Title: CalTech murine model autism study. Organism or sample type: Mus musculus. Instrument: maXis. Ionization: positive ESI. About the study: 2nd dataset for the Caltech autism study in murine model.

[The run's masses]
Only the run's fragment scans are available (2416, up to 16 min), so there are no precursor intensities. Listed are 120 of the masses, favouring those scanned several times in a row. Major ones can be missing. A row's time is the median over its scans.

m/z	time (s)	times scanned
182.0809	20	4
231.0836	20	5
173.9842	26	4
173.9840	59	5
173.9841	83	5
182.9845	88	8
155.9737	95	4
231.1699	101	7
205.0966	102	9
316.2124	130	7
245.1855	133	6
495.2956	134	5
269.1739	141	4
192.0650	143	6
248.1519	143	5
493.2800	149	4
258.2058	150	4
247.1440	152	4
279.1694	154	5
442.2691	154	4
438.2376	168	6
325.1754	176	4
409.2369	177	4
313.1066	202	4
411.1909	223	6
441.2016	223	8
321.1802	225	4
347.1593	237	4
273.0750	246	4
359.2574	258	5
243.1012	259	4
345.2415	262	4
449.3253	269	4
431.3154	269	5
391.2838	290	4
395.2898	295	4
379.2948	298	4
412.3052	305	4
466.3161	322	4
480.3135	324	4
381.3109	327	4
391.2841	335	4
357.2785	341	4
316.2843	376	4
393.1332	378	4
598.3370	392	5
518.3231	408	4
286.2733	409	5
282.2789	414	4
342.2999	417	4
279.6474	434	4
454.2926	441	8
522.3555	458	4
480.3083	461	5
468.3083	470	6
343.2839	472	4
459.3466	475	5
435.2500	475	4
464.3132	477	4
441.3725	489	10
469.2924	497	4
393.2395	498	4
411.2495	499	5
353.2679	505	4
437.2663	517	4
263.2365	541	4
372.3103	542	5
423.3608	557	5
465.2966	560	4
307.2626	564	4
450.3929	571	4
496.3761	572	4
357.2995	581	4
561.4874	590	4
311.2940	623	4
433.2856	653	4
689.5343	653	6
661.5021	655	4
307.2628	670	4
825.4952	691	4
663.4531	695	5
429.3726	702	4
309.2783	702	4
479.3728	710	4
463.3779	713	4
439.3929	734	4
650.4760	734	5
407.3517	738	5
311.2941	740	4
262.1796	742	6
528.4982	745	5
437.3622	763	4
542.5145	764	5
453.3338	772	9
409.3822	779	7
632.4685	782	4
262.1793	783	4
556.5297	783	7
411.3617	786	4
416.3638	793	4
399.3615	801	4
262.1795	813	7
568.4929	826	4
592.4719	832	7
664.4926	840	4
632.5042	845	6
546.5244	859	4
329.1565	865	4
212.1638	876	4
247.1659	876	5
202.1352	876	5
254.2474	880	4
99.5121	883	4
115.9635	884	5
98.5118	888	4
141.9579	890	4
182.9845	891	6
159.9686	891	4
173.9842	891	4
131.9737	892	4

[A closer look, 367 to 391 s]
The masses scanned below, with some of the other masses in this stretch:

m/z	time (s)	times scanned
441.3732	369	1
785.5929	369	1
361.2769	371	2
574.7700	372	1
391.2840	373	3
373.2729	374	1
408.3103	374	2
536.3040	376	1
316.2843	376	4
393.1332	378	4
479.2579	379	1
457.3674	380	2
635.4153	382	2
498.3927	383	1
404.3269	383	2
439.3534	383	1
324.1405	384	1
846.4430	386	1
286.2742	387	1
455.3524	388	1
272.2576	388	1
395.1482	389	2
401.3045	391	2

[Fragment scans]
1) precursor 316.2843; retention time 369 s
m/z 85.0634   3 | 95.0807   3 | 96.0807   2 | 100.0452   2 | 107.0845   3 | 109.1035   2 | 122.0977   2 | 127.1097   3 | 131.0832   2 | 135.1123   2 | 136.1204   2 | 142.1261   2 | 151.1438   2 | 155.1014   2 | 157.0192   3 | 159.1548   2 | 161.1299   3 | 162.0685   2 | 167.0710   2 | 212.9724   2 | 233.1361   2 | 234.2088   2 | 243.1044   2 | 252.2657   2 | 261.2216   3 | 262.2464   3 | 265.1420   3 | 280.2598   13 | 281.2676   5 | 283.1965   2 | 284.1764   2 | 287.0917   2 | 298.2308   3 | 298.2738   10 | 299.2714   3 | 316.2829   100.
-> Best ion formula, uncertain: C18H38NO3+.

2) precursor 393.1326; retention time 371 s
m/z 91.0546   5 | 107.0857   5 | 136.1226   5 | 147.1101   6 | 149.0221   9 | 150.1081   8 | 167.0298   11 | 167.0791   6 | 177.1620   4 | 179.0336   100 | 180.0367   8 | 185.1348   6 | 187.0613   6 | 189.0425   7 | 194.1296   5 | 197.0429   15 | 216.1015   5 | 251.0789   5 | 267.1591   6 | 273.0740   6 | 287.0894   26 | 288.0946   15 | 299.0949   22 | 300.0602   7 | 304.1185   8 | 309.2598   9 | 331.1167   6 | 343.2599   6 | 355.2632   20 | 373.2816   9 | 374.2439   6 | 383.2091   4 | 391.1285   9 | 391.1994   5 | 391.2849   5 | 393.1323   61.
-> Likely formula C23H20O6 ([M+H]+, ion C23H21O6+).

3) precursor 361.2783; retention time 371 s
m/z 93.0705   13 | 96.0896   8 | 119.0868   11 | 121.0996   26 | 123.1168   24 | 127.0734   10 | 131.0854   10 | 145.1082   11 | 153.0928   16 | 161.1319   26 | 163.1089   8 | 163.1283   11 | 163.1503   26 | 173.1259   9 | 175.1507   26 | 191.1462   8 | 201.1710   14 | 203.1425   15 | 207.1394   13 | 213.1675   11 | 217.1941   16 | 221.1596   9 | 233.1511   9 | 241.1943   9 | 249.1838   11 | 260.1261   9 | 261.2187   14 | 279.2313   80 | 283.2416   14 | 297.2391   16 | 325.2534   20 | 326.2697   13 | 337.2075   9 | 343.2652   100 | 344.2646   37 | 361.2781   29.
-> By mass alone: 161.1319 C12H17+, 145.1082 C5H13N4O+, 131.0854 C10H11+, 123.1168 C9H15+. Formula: undetermined. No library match.

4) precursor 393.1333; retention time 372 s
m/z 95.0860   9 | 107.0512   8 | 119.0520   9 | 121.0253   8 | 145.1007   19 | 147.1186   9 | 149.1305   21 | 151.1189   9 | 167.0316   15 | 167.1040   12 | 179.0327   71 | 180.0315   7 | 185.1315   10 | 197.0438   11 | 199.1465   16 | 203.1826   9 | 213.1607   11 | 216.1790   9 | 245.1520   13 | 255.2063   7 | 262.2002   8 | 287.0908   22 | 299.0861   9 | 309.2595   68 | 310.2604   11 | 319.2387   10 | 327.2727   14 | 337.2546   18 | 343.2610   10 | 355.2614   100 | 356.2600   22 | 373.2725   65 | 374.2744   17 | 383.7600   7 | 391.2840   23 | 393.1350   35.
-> Likely formula C23H20O6 ([M+H]+, ion C23H21O6+). Some main peaks are unassigned, so the spectrum may be mixed.

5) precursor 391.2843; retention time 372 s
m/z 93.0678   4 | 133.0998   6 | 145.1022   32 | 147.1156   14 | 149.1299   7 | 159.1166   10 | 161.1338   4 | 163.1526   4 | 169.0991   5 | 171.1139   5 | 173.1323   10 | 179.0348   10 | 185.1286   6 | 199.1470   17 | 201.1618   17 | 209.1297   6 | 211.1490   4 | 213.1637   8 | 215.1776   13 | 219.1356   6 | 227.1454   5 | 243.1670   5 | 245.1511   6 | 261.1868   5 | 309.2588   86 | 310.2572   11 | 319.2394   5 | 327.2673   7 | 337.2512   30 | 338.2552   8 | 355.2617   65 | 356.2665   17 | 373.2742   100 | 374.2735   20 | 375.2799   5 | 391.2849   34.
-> Composition C24H39O4+; not identified further. This scan alone may not settle the call.
Peak formulas, by exact mass:
147.1156 C11H15+
159.1166 C12H15+
173.1323 C13H17+
199.1470 C15H19+
213.1637 C16H21+
327.2673 C23H35O+ (loss of CH2O2 + H2O)
337.2512 C24H33O+ (loss of 3 H2O)
355.2617 C24H35O2+ (loss of 2 H2O)
373.2742 C24H37O3+ (loss of H2O)
391.2849 C24H39O4+ (precursor)

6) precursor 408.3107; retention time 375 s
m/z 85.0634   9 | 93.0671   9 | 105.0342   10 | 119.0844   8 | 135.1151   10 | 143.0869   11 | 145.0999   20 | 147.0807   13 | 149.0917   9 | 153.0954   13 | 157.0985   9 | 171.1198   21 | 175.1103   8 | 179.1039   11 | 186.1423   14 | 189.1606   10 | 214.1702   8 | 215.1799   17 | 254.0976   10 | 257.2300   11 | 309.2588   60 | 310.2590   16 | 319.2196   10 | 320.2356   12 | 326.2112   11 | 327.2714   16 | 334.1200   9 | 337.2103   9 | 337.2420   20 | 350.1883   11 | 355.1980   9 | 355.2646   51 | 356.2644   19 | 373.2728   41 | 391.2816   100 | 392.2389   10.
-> Composition C24H42NO4+; not identified further.

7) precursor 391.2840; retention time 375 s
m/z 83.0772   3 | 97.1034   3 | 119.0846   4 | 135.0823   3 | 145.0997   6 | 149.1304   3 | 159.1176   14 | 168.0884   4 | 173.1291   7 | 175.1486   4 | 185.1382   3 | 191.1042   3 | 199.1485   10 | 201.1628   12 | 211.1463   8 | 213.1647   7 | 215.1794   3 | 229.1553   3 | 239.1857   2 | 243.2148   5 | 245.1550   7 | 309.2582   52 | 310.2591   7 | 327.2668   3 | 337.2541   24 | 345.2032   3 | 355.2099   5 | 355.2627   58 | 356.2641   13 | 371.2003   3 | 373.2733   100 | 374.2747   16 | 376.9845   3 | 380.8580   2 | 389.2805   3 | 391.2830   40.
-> Composition C24H39O4+; not identified further. This scan alone may not settle the call.
Peak formulas, by exact mass:
199.1485 C15H19+
201.1628 C15H21+
309.2582 C23H33+
355.2627 C24H35O2+ (loss of 2 H2O)
373.2733 C24H37O3+ (loss of H2O)

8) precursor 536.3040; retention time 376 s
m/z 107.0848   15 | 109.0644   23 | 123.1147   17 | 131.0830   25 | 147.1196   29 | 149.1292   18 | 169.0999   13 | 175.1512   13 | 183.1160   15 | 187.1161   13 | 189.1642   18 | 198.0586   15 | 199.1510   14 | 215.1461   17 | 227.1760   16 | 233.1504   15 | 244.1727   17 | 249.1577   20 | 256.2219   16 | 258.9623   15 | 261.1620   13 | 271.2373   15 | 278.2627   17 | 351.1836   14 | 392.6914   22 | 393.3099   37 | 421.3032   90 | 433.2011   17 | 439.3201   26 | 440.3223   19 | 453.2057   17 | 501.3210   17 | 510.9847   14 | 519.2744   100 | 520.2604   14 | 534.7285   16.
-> By mass alone: 109.0644 C7H9O+, 107.0848 C8H11+. Formula: undetermined. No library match.

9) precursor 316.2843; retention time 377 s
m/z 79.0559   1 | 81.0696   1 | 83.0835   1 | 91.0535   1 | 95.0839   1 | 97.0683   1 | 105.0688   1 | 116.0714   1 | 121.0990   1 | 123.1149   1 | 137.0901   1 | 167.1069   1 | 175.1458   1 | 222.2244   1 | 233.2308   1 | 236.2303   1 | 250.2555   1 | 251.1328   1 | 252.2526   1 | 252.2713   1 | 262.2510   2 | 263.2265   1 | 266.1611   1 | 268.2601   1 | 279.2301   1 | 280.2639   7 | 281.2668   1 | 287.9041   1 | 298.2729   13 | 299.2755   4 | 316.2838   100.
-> Likely formula C18H37NO3 ([M+H]+, ion C18H38NO3+).
Peak formulas, by exact mass:
81.0696 C6H9+
91.0535 C7H7+
280.2639 C18H34NO+ (loss of 2 H2O)
298.2729 C18H36NO2+ (loss of H2O)
316.2838 C18H38NO3+ (precursor)
Chance of each structure for C18H37NO3 [M+H]+:
Prosopine, CC(O)CCCCCCCCCCC1CCC(O)C(CO)N1: 0.20
none of these: 0.80

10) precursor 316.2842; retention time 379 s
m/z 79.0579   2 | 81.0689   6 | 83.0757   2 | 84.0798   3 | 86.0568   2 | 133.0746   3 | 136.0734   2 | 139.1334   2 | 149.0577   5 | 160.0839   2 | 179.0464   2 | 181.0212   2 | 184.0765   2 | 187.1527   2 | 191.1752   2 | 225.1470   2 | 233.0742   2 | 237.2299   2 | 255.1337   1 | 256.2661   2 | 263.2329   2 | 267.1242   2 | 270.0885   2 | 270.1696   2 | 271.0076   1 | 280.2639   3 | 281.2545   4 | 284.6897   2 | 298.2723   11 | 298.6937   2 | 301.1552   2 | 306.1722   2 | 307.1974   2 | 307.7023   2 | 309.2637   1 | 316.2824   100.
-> Likely formula C18H37NO3 ([M+H]+, ion C18H38NO3+).

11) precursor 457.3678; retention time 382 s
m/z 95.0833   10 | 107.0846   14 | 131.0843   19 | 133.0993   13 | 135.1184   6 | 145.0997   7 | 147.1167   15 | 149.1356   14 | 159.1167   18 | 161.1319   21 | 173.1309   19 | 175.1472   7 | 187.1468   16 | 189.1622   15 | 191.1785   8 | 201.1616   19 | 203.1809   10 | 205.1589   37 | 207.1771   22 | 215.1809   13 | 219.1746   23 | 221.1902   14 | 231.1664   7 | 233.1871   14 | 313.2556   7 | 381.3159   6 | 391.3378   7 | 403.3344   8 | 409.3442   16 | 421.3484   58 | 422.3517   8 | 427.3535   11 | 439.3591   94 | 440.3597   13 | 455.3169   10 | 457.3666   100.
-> Composition C30H49O3+; not identified further.

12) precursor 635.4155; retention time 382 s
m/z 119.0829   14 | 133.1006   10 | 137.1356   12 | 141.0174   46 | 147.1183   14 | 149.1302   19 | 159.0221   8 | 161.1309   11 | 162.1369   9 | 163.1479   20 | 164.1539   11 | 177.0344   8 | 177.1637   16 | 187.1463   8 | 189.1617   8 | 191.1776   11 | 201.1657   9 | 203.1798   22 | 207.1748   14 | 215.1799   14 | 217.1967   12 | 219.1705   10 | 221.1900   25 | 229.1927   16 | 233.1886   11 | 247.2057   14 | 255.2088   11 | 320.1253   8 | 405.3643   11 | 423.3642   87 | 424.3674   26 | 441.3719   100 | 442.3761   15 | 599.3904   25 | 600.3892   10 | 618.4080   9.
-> Likely formula C36H58O9 ([M+H]+, ion C36H59O9+).
Peak formulas, by exact mass:
133.1006 C10H13+
141.0174 C6H5O4+
163.1479 C12H19+
177.1637 C13H21+
203.1798 C15H23+
207.1748 C14H23O+
215.1799 C16H23+
221.1900 C15H25O+
233.1886 C16H25O+
247.2057 C17H27O+
441.3719 C30H49O2+
599.3904 C36H55O7+ (loss of 2 H2O)

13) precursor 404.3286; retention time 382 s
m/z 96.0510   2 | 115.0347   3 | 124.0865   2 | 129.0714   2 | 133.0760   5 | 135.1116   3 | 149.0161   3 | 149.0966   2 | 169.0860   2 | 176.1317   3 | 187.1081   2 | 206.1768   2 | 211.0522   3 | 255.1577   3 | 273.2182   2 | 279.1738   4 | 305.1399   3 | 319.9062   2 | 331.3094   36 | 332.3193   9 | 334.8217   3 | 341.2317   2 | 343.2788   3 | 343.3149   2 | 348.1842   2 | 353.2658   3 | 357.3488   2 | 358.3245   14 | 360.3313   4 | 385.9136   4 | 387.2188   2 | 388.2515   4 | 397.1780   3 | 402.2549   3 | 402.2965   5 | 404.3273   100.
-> By mass alone: 169.0860 C9H13O3+, 133.0760 C8H9N2+, 124.0865 C6H10N3+. Formula: undetermined. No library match.

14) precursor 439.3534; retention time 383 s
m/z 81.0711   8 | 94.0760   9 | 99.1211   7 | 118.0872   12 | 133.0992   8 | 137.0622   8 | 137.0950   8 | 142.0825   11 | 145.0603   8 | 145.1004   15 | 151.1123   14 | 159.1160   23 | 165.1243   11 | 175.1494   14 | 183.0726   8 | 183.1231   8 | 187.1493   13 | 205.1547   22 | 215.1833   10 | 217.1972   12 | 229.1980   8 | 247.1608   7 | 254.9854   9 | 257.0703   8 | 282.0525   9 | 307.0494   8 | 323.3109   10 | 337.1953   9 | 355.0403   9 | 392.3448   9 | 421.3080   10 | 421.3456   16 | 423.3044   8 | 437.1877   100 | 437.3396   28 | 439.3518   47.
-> By mass alone: 159.1160 C12H15+, 145.1004 C11H13+, 145.0603 C5H9N2O3+. Formula: undetermined. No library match.

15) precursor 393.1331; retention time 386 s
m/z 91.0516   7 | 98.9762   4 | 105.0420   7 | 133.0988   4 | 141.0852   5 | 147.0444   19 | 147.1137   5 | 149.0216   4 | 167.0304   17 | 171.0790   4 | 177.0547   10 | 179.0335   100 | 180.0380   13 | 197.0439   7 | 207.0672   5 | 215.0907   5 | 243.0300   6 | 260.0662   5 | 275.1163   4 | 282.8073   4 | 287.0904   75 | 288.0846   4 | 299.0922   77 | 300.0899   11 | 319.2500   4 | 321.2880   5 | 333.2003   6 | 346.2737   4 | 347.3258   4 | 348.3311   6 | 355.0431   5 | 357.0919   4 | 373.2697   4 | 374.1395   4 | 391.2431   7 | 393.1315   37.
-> Formula: undetermined. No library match.

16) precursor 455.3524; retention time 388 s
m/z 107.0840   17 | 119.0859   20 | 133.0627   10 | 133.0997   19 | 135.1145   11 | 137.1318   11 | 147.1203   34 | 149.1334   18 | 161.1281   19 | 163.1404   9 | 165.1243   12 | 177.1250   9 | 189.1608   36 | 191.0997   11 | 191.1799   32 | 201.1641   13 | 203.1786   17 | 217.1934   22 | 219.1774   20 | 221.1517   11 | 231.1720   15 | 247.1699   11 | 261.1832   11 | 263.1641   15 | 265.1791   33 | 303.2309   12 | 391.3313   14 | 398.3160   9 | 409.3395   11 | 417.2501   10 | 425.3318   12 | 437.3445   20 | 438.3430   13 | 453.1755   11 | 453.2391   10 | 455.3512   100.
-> Likely formula C30H46O3 ([M+H]+, ion C30H47O3+).

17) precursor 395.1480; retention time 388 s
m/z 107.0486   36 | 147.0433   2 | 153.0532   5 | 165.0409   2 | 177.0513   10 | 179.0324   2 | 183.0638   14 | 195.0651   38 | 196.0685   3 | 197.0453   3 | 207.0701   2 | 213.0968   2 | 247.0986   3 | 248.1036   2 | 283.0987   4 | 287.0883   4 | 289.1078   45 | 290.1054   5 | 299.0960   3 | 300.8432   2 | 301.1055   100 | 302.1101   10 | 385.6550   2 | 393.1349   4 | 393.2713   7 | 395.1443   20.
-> Best ion formula, uncertain: C23H23O6+. This scan alone may not settle the call.
Peak formulas, by exact mass:
107.0486 C7H7O+
183.0638 C9H11O4+
195.0651 C10H11O4+
301.1055 C17H17O5+ (loss of C6H6O)
395.1443 C23H23O6+ (precursor)
Chance of each structure for C23H22O6 [M+H]+:
COc1cc(O)c(Cc2ccccc2O)c(O)c1C(=O)CCc1ccc(O)cc1: 0.11
none of these: 0.89

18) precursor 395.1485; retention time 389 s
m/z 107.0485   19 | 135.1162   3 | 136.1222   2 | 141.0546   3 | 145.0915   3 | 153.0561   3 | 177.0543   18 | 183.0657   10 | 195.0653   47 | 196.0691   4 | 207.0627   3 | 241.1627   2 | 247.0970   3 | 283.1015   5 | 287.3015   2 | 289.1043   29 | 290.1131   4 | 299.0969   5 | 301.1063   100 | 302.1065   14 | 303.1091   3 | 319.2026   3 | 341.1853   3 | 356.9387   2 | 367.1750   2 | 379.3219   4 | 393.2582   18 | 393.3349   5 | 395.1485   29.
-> Best ion formula, uncertain: C23H23O6+. This scan alone may not settle the call.
Peak formulas, by exact mass:
107.0485 C7H7O+
177.0543 C10H9O3+
183.0657 C9H11O4+
195.0653 C10H11O4+
301.1063 C17H17O5+ (loss of C6H6O)
395.1485 C23H23O6+ (precursor)
Chance of each structure for C23H22O6 [M+H]+:
COc1cc(O)c(Cc2ccccc2O)c(O)c1C(=O)CCc1ccc(O)cc1: 0.11
none of these: 0.89

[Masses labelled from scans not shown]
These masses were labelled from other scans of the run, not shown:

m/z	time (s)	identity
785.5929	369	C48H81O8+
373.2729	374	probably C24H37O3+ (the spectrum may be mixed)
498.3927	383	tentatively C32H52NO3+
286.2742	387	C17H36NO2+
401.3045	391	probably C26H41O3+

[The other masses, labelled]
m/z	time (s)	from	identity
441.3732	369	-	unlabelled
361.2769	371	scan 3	unlabelled
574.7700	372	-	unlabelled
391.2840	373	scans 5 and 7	probably C24H39O4+
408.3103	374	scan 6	probably C24H42NO4+
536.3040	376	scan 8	unlabelled
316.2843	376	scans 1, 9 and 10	probably C18H37NO3 [M+H]+
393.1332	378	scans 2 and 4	probably C23H20O6 [M+H]+
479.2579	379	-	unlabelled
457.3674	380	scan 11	probably C30H49O3+
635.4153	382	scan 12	probably C36H58O9 [M+H]+
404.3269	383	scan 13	unlabelled
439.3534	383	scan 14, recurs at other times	unlabelled (perhaps background, or a peak's tail)
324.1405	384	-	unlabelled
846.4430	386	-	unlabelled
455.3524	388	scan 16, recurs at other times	probably C30H46O3 [M+H]+ (perhaps background, or a peak's tail)
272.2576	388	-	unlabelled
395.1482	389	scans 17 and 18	tentatively C23H23O6+